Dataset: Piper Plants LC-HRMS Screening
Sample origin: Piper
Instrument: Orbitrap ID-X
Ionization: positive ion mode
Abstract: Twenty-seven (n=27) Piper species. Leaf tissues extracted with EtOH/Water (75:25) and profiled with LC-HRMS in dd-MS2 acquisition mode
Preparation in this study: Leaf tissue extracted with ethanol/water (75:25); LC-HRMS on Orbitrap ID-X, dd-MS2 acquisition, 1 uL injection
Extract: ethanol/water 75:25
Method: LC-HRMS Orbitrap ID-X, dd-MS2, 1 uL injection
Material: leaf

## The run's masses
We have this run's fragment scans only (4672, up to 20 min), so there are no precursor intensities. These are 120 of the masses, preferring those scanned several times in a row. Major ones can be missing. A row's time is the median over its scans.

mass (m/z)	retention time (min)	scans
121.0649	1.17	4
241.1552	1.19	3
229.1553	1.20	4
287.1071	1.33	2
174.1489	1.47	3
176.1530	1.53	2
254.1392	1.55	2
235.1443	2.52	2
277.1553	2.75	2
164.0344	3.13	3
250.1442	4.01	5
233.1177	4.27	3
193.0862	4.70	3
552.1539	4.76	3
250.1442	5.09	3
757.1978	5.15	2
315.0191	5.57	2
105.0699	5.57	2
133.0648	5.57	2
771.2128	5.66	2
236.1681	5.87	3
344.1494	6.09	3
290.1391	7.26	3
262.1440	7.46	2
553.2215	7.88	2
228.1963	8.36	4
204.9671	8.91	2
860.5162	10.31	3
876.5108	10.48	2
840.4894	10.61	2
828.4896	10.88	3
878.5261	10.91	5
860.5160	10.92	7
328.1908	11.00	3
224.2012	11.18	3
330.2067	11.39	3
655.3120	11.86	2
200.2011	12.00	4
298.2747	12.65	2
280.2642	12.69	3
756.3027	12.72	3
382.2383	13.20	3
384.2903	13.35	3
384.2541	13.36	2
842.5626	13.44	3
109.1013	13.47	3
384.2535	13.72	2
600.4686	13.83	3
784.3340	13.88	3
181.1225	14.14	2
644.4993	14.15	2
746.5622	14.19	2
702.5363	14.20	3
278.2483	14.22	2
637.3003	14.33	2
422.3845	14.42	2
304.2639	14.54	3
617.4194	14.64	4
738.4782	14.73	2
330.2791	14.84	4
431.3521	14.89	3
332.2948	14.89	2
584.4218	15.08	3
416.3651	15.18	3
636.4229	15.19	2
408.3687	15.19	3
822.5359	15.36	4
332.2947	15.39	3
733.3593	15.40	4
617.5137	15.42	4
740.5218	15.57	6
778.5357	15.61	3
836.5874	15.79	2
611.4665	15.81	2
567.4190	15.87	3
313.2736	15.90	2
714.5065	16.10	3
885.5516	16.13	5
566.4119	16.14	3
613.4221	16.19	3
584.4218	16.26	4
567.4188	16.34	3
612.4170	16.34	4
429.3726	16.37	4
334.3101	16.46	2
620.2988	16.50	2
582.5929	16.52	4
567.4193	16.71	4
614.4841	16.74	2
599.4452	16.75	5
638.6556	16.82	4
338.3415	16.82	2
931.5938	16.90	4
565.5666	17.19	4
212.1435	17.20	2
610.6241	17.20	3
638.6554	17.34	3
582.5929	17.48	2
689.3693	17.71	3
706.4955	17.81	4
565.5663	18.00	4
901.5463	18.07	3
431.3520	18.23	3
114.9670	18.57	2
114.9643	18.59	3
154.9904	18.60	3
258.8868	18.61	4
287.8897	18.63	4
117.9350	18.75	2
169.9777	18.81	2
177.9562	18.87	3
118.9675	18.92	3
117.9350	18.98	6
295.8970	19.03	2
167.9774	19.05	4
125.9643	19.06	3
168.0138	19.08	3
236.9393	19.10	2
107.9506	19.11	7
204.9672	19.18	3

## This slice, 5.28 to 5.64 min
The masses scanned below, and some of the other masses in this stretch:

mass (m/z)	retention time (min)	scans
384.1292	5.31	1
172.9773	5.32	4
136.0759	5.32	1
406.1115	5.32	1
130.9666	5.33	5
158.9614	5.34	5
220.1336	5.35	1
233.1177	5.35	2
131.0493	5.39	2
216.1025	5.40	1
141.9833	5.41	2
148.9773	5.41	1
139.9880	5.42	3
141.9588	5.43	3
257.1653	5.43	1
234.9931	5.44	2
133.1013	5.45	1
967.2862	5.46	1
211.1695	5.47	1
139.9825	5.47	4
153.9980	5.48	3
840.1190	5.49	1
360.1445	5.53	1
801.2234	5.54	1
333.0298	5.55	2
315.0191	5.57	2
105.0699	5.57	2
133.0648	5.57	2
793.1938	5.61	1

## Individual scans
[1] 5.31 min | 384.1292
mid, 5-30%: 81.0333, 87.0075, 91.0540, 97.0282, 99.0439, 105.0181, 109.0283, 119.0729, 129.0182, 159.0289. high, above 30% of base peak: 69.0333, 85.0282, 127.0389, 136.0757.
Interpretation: Composition C17H22NO9+; not identified further. (p = 0.97).
Annotated peaks:
- 159.0289: C6H7O5+
- 136.0757: C8H10NO+
- 129.0182: C5H5O4+
- 127.0389: C6H7O3+
- 109.0283: C6H5O2+
- 105.0181: C3H5O4+
- 99.0439: C5H7O2+
- 97.0282: C5H5O2+
- 91.0540: C7H7+
- 87.0075: C3H3O3+
- 85.0282: C4H5O2+
- 81.0333: C5H5O+
- 69.0333: C4H5O+

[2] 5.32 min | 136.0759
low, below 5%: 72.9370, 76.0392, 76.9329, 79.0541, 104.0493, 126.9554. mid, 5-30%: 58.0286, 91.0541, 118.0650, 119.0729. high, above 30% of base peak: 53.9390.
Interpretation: Composition C8H10NO+; not identified further. Some main peaks are unassigned, so the spectrum may be mixed.

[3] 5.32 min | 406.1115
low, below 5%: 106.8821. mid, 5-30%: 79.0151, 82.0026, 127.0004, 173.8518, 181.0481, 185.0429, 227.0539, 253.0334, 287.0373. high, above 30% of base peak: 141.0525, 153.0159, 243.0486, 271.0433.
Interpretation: Composition C17H21NNaO9+; not identified further. This ion alone may not settle the call.

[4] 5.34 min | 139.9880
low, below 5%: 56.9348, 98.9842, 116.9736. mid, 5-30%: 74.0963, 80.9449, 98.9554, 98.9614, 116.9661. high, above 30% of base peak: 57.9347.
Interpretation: Likely inorganic or metal-containing ion. (p = 0.80)

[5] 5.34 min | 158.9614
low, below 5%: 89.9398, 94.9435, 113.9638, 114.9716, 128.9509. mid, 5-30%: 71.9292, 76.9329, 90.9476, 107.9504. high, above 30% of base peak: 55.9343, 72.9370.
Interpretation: Likely salt cluster ion. (p = 0.80)

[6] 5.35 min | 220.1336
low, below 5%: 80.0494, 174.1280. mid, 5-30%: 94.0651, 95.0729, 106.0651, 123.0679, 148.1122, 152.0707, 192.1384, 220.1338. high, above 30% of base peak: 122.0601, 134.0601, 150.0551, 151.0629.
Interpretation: Ion C13H18NO2+, likely [M+H]+ of C13H17NO2; structure open. (p = 0.73).
Annotated peaks:
- 220.1338: C13H18NO2+ (precursor)
- 192.1384: C12H18NO+ (CO lost)
- 174.1280: C12H16N+ (CH2O2 lost)
- 152.0707: C8H10NO2+ (C5H8 lost)
- 151.0629: C8H9NO2+•
- 150.0551: C8H8NO2+ (C5H10 lost)
- 148.1122: C10H14N+ (C3H4O2 lost)
- 134.0601: C8H8NO+ (C5H10O lost)
- 123.0679: C7H9NO+•
- 122.0601: C7H8NO+ (C6H10O lost)
- 106.0651: C7H8N+
- 94.0651: C6H8N+
- 80.0494: C5H6N+

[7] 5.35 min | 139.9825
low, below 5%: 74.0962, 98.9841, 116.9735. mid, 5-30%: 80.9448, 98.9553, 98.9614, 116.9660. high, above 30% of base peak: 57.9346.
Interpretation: Likely inorganic or metal-containing ion. (p = 0.80)

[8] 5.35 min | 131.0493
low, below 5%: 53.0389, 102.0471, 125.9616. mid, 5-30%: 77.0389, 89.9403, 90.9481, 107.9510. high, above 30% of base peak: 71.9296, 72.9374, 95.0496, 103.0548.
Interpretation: Composition C9H7O+; not identified further. Some main peaks are unassigned, so the spectrum may be mixed.

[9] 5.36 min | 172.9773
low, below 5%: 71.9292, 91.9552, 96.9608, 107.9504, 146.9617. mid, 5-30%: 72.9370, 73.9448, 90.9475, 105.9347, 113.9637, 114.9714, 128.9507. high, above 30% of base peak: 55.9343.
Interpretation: Likely inorganic or metal-containing ion. (p = 0.80)

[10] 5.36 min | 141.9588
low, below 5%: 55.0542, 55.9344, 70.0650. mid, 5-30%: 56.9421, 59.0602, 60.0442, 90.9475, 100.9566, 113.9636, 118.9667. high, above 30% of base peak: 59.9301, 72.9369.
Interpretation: Likely inorganic or metal-containing ion. (p = 0.80)

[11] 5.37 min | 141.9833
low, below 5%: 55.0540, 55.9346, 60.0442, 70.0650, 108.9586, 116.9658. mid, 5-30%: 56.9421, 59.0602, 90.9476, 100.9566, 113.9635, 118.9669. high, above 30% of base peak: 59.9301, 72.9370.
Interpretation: Likely inorganic or metal-containing ion. (p = 0.80)

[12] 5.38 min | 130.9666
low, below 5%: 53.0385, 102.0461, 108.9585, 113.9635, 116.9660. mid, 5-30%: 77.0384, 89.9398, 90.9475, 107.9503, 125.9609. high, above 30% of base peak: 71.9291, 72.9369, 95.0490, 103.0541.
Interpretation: Likely inorganic or metal-containing ion. A better scan would help confirm this. (p = 0.78)

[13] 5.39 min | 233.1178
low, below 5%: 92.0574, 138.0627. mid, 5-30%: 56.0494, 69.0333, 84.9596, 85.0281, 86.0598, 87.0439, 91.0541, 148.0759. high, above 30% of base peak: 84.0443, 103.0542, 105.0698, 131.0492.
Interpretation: Ion C14H17O3+, likely [M+H]+ of C14H16O3; structure open. (p = 0.79).
Structure candidates for C14H16O3 [M+H]+, most likely first:
- 0.13 Tetrahydrofurfuryl cinnamate, O=C(C=Cc1ccccc1)OCC1CCCO1
- 0.87 other
Annotated peaks:
- 131.0492: C9H7O+
- 105.0698: C8H9+
- 103.0542: C8H7+
- 91.0541: C7H7+
- 87.0439: C4H7O2+
- 85.0281: C4H5O2+
- 69.0333: C4H5O+

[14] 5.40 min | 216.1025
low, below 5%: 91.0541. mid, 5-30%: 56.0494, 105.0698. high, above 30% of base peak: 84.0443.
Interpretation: Ion C13H14NO2+, likely [M+H]+ of C13H13NO2; structure open. (p = 0.71).
Annotated peaks:
- 105.0698: C8H9+
- 84.0443: C4H6NO+
- 56.0494: C3H6N+

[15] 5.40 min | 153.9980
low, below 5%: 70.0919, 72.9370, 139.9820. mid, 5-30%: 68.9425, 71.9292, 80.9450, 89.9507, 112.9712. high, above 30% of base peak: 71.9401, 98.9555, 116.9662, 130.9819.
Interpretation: Likely inorganic or metal-containing ion. (p = 0.80)

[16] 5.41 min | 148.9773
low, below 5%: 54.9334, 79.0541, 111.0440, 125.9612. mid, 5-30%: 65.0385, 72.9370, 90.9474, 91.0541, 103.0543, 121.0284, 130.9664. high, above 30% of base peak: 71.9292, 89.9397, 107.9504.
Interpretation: Likely inorganic or metal-containing ion. (p = 0.80)

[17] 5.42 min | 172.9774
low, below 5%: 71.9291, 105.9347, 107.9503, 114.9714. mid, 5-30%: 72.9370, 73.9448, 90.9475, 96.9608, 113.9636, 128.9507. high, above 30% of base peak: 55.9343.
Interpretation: Likely inorganic or metal-containing ion. (p = 0.80)

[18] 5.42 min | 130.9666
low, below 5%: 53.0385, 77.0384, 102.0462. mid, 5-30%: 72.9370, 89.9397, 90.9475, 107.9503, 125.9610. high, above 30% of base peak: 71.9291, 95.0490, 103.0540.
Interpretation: Likely inorganic or metal-containing ion. A better scan would help confirm this. (p = 0.78)

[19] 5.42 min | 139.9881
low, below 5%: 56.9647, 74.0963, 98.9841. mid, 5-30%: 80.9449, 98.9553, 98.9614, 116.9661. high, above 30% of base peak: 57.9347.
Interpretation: Likely inorganic or metal-containing ion. (p = 0.80)

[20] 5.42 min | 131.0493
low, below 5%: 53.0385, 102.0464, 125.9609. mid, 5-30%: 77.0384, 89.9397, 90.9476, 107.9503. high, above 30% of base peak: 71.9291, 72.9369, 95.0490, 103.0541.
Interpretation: Composition C9H7O+; not identified further. Some main peaks are unassigned, so the spectrum may be mixed.

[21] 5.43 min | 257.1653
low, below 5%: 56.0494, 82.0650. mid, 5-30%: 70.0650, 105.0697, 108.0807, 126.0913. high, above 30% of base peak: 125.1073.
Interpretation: Ion C16H21N2O+, likely [M+H]+ of C16H20N2O; structure open. (p = 0.93).
Annotated peaks:
- 126.0913: C7H12NO+
- 125.1073: C7H13N2+
- 108.0807: C7H10N+
- 105.0697: C8H9+
- 70.0650: C4H8N+

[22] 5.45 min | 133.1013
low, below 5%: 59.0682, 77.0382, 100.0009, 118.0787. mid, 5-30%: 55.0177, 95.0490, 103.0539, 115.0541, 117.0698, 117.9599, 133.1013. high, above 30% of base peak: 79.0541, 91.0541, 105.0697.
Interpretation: Composition C10H13+; not identified further. (p = 1.00).
Annotated peaks:
- 133.1013: C10H13+ (precursor)
- 117.0698: C9H9+ (CH4 lost)
- 105.0697: C8H9+ (C2H4 lost)
- 103.0539: C8H7+ (C2H6 lost)
- 91.0541: C7H7+ (C3H6 lost)
- 79.0541: C6H7+ (C4H6 lost)
- 77.0382: C6H5+ (C4H8 lost)

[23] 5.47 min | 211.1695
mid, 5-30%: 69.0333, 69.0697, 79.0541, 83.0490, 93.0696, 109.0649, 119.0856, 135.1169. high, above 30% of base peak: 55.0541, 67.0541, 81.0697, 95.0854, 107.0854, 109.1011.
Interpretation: Composition C13H23O2+; not identified further. (p = 1.00).
Annotated peaks:
- 135.1169: C10H15+ (C3H8O2 lost)
- 109.1011: C8H13+
- 109.0649: C7H9O+
- 107.0854: C8H11+
- 95.0854: C7H11+
- 93.0696: C7H9+
- 83.0490: C5H7O+
- 81.0697: C6H9+
- 79.0541: C6H7+
- 69.0697: C5H9+
- 69.0333: C4H5O+
- 67.0541: C5H7+
- 55.0541: C4H7+

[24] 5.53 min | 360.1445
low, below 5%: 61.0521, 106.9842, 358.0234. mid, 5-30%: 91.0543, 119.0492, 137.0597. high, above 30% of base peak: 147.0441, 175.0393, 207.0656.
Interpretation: Composition C19H22NO6+; not identified further. (p = 1.00).
Annotated peaks:
- 207.0656: C11H11O4+
- 175.0393: C10H7O3+
- 147.0441: C9H7O2+
- 137.0597: C8H9O2+
- 119.0492: C8H7O+
- 91.0543: C7H7+

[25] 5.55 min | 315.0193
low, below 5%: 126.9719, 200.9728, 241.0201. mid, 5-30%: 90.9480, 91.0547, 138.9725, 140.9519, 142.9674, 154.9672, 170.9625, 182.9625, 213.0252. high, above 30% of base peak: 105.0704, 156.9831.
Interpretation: Likely inorganic or metal-containing ion. (p = 0.80)

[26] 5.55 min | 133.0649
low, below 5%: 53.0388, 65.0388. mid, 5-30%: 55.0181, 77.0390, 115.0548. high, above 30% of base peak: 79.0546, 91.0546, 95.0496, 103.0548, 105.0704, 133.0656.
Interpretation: Ion C9H9O+, likely [M+H]+ of C9H8O; structure open. (p = 0.71).
Structure candidates for C9H8O [M+H]+, most likely first:
- 0.04 6-methyl-1-benzofuran, Cc1ccc2ccoc2c1
- 0.03 4-Methylbenzofuran, Cc1cccc2occc12
- 0.03 5-methyl-1-benzofuran, Cc1ccc2occc2c1
- 0.90 other
Annotated peaks:
- 133.0656: C9H9O+ (precursor)
- 115.0548: C9H7+ (H2O lost)
- 105.0704: C8H9+ (CO lost)
- 103.0548: C8H7+ (CH2O lost)
- 95.0496: C6H7O+ (C3H2 lost)
- 91.0546: C7H7+ (C2H2O lost)
- 79.0546: C6H7+ (C3H2O lost)
- 77.0390: C6H5+ (C3H4O lost)
- 55.0181: C3H3O+ (C6H6 lost)

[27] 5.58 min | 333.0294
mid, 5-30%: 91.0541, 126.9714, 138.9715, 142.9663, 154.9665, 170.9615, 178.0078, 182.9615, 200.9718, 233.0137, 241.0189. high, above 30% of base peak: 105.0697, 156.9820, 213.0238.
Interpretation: Likely inorganic or metal-containing ion. (p = 0.80)

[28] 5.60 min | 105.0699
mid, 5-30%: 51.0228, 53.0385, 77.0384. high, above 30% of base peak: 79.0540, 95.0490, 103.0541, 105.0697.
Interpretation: Composition C8H9+; not identified further.

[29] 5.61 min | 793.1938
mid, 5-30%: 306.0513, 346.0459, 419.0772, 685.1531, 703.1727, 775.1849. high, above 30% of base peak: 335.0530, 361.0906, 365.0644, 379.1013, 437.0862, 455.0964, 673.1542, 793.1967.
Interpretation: Best ion formula, uncertain: C37H38NaO18+. (p = 0.68).
Annotated peaks:
- 793.1967: C37H38NaO18+ (precursor)
- 775.1849: C37H36NaO17+ (H2O lost)
- 455.0964: C23H19O10+
- 437.0862: C23H17O9+
- 419.0772: C23H15O8+
- 379.1013: C18H19O9+
- 365.0644: C20H13O7+
- 361.0906: C18H17O8+
- 335.0530: C17H12NaO6+
- 306.0513: C18H10O5+•

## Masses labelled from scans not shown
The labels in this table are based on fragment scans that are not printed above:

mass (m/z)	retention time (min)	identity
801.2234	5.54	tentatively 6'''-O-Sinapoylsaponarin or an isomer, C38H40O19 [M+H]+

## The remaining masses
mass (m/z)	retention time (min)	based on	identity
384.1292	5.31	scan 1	C17H22NO9+
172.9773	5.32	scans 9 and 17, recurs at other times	probably an inorganic or metal-containing ion (perhaps background, or a peak's tail)
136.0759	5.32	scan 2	probably C8H10NO+ (the spectrum may be mixed)
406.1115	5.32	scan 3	probably C17H21NNaO9+
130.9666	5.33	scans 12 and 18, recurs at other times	probably an inorganic or metal-containing ion (perhaps background, or a peak's tail)
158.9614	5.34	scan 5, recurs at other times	probably a salt cluster ion (perhaps background, or a peak's tail)
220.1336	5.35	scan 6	probably C13H17NO2 [M+H]+
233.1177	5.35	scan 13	probably C14H16O3 [M+H]+
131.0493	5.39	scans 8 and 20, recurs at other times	probably C9H7O+ (the spectrum may be mixed) (perhaps background, or a peak's tail)
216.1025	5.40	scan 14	probably C13H13NO2 [M+H]+
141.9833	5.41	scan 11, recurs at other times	probably an inorganic or metal-containing ion (perhaps background, or a peak's tail)
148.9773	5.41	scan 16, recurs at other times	probably an inorganic or metal-containing ion (perhaps background, or a peak's tail)
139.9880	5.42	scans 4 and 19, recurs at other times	probably an inorganic or metal-containing ion (perhaps background, or a peak's tail)
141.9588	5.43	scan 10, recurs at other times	probably an inorganic or metal-containing ion (perhaps background, or a peak's tail)
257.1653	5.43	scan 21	probably C16H20N2O [M+H]+
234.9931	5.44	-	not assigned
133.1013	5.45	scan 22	C10H13+
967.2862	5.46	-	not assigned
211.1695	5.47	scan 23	C13H23O2+
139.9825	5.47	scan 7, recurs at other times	probably an inorganic or metal-containing ion (perhaps background, or a peak's tail)
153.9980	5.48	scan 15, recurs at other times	probably an inorganic or metal-containing ion (perhaps background, or a peak's tail)
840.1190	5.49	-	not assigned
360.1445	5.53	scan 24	C19H22NO6+
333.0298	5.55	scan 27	probably an inorganic or metal-containing ion
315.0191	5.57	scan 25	probably an inorganic or metal-containing ion
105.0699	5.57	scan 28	probably C8H9+
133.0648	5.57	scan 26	probably C9H8O [M+H]+
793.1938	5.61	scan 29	tentatively C37H38NaO18+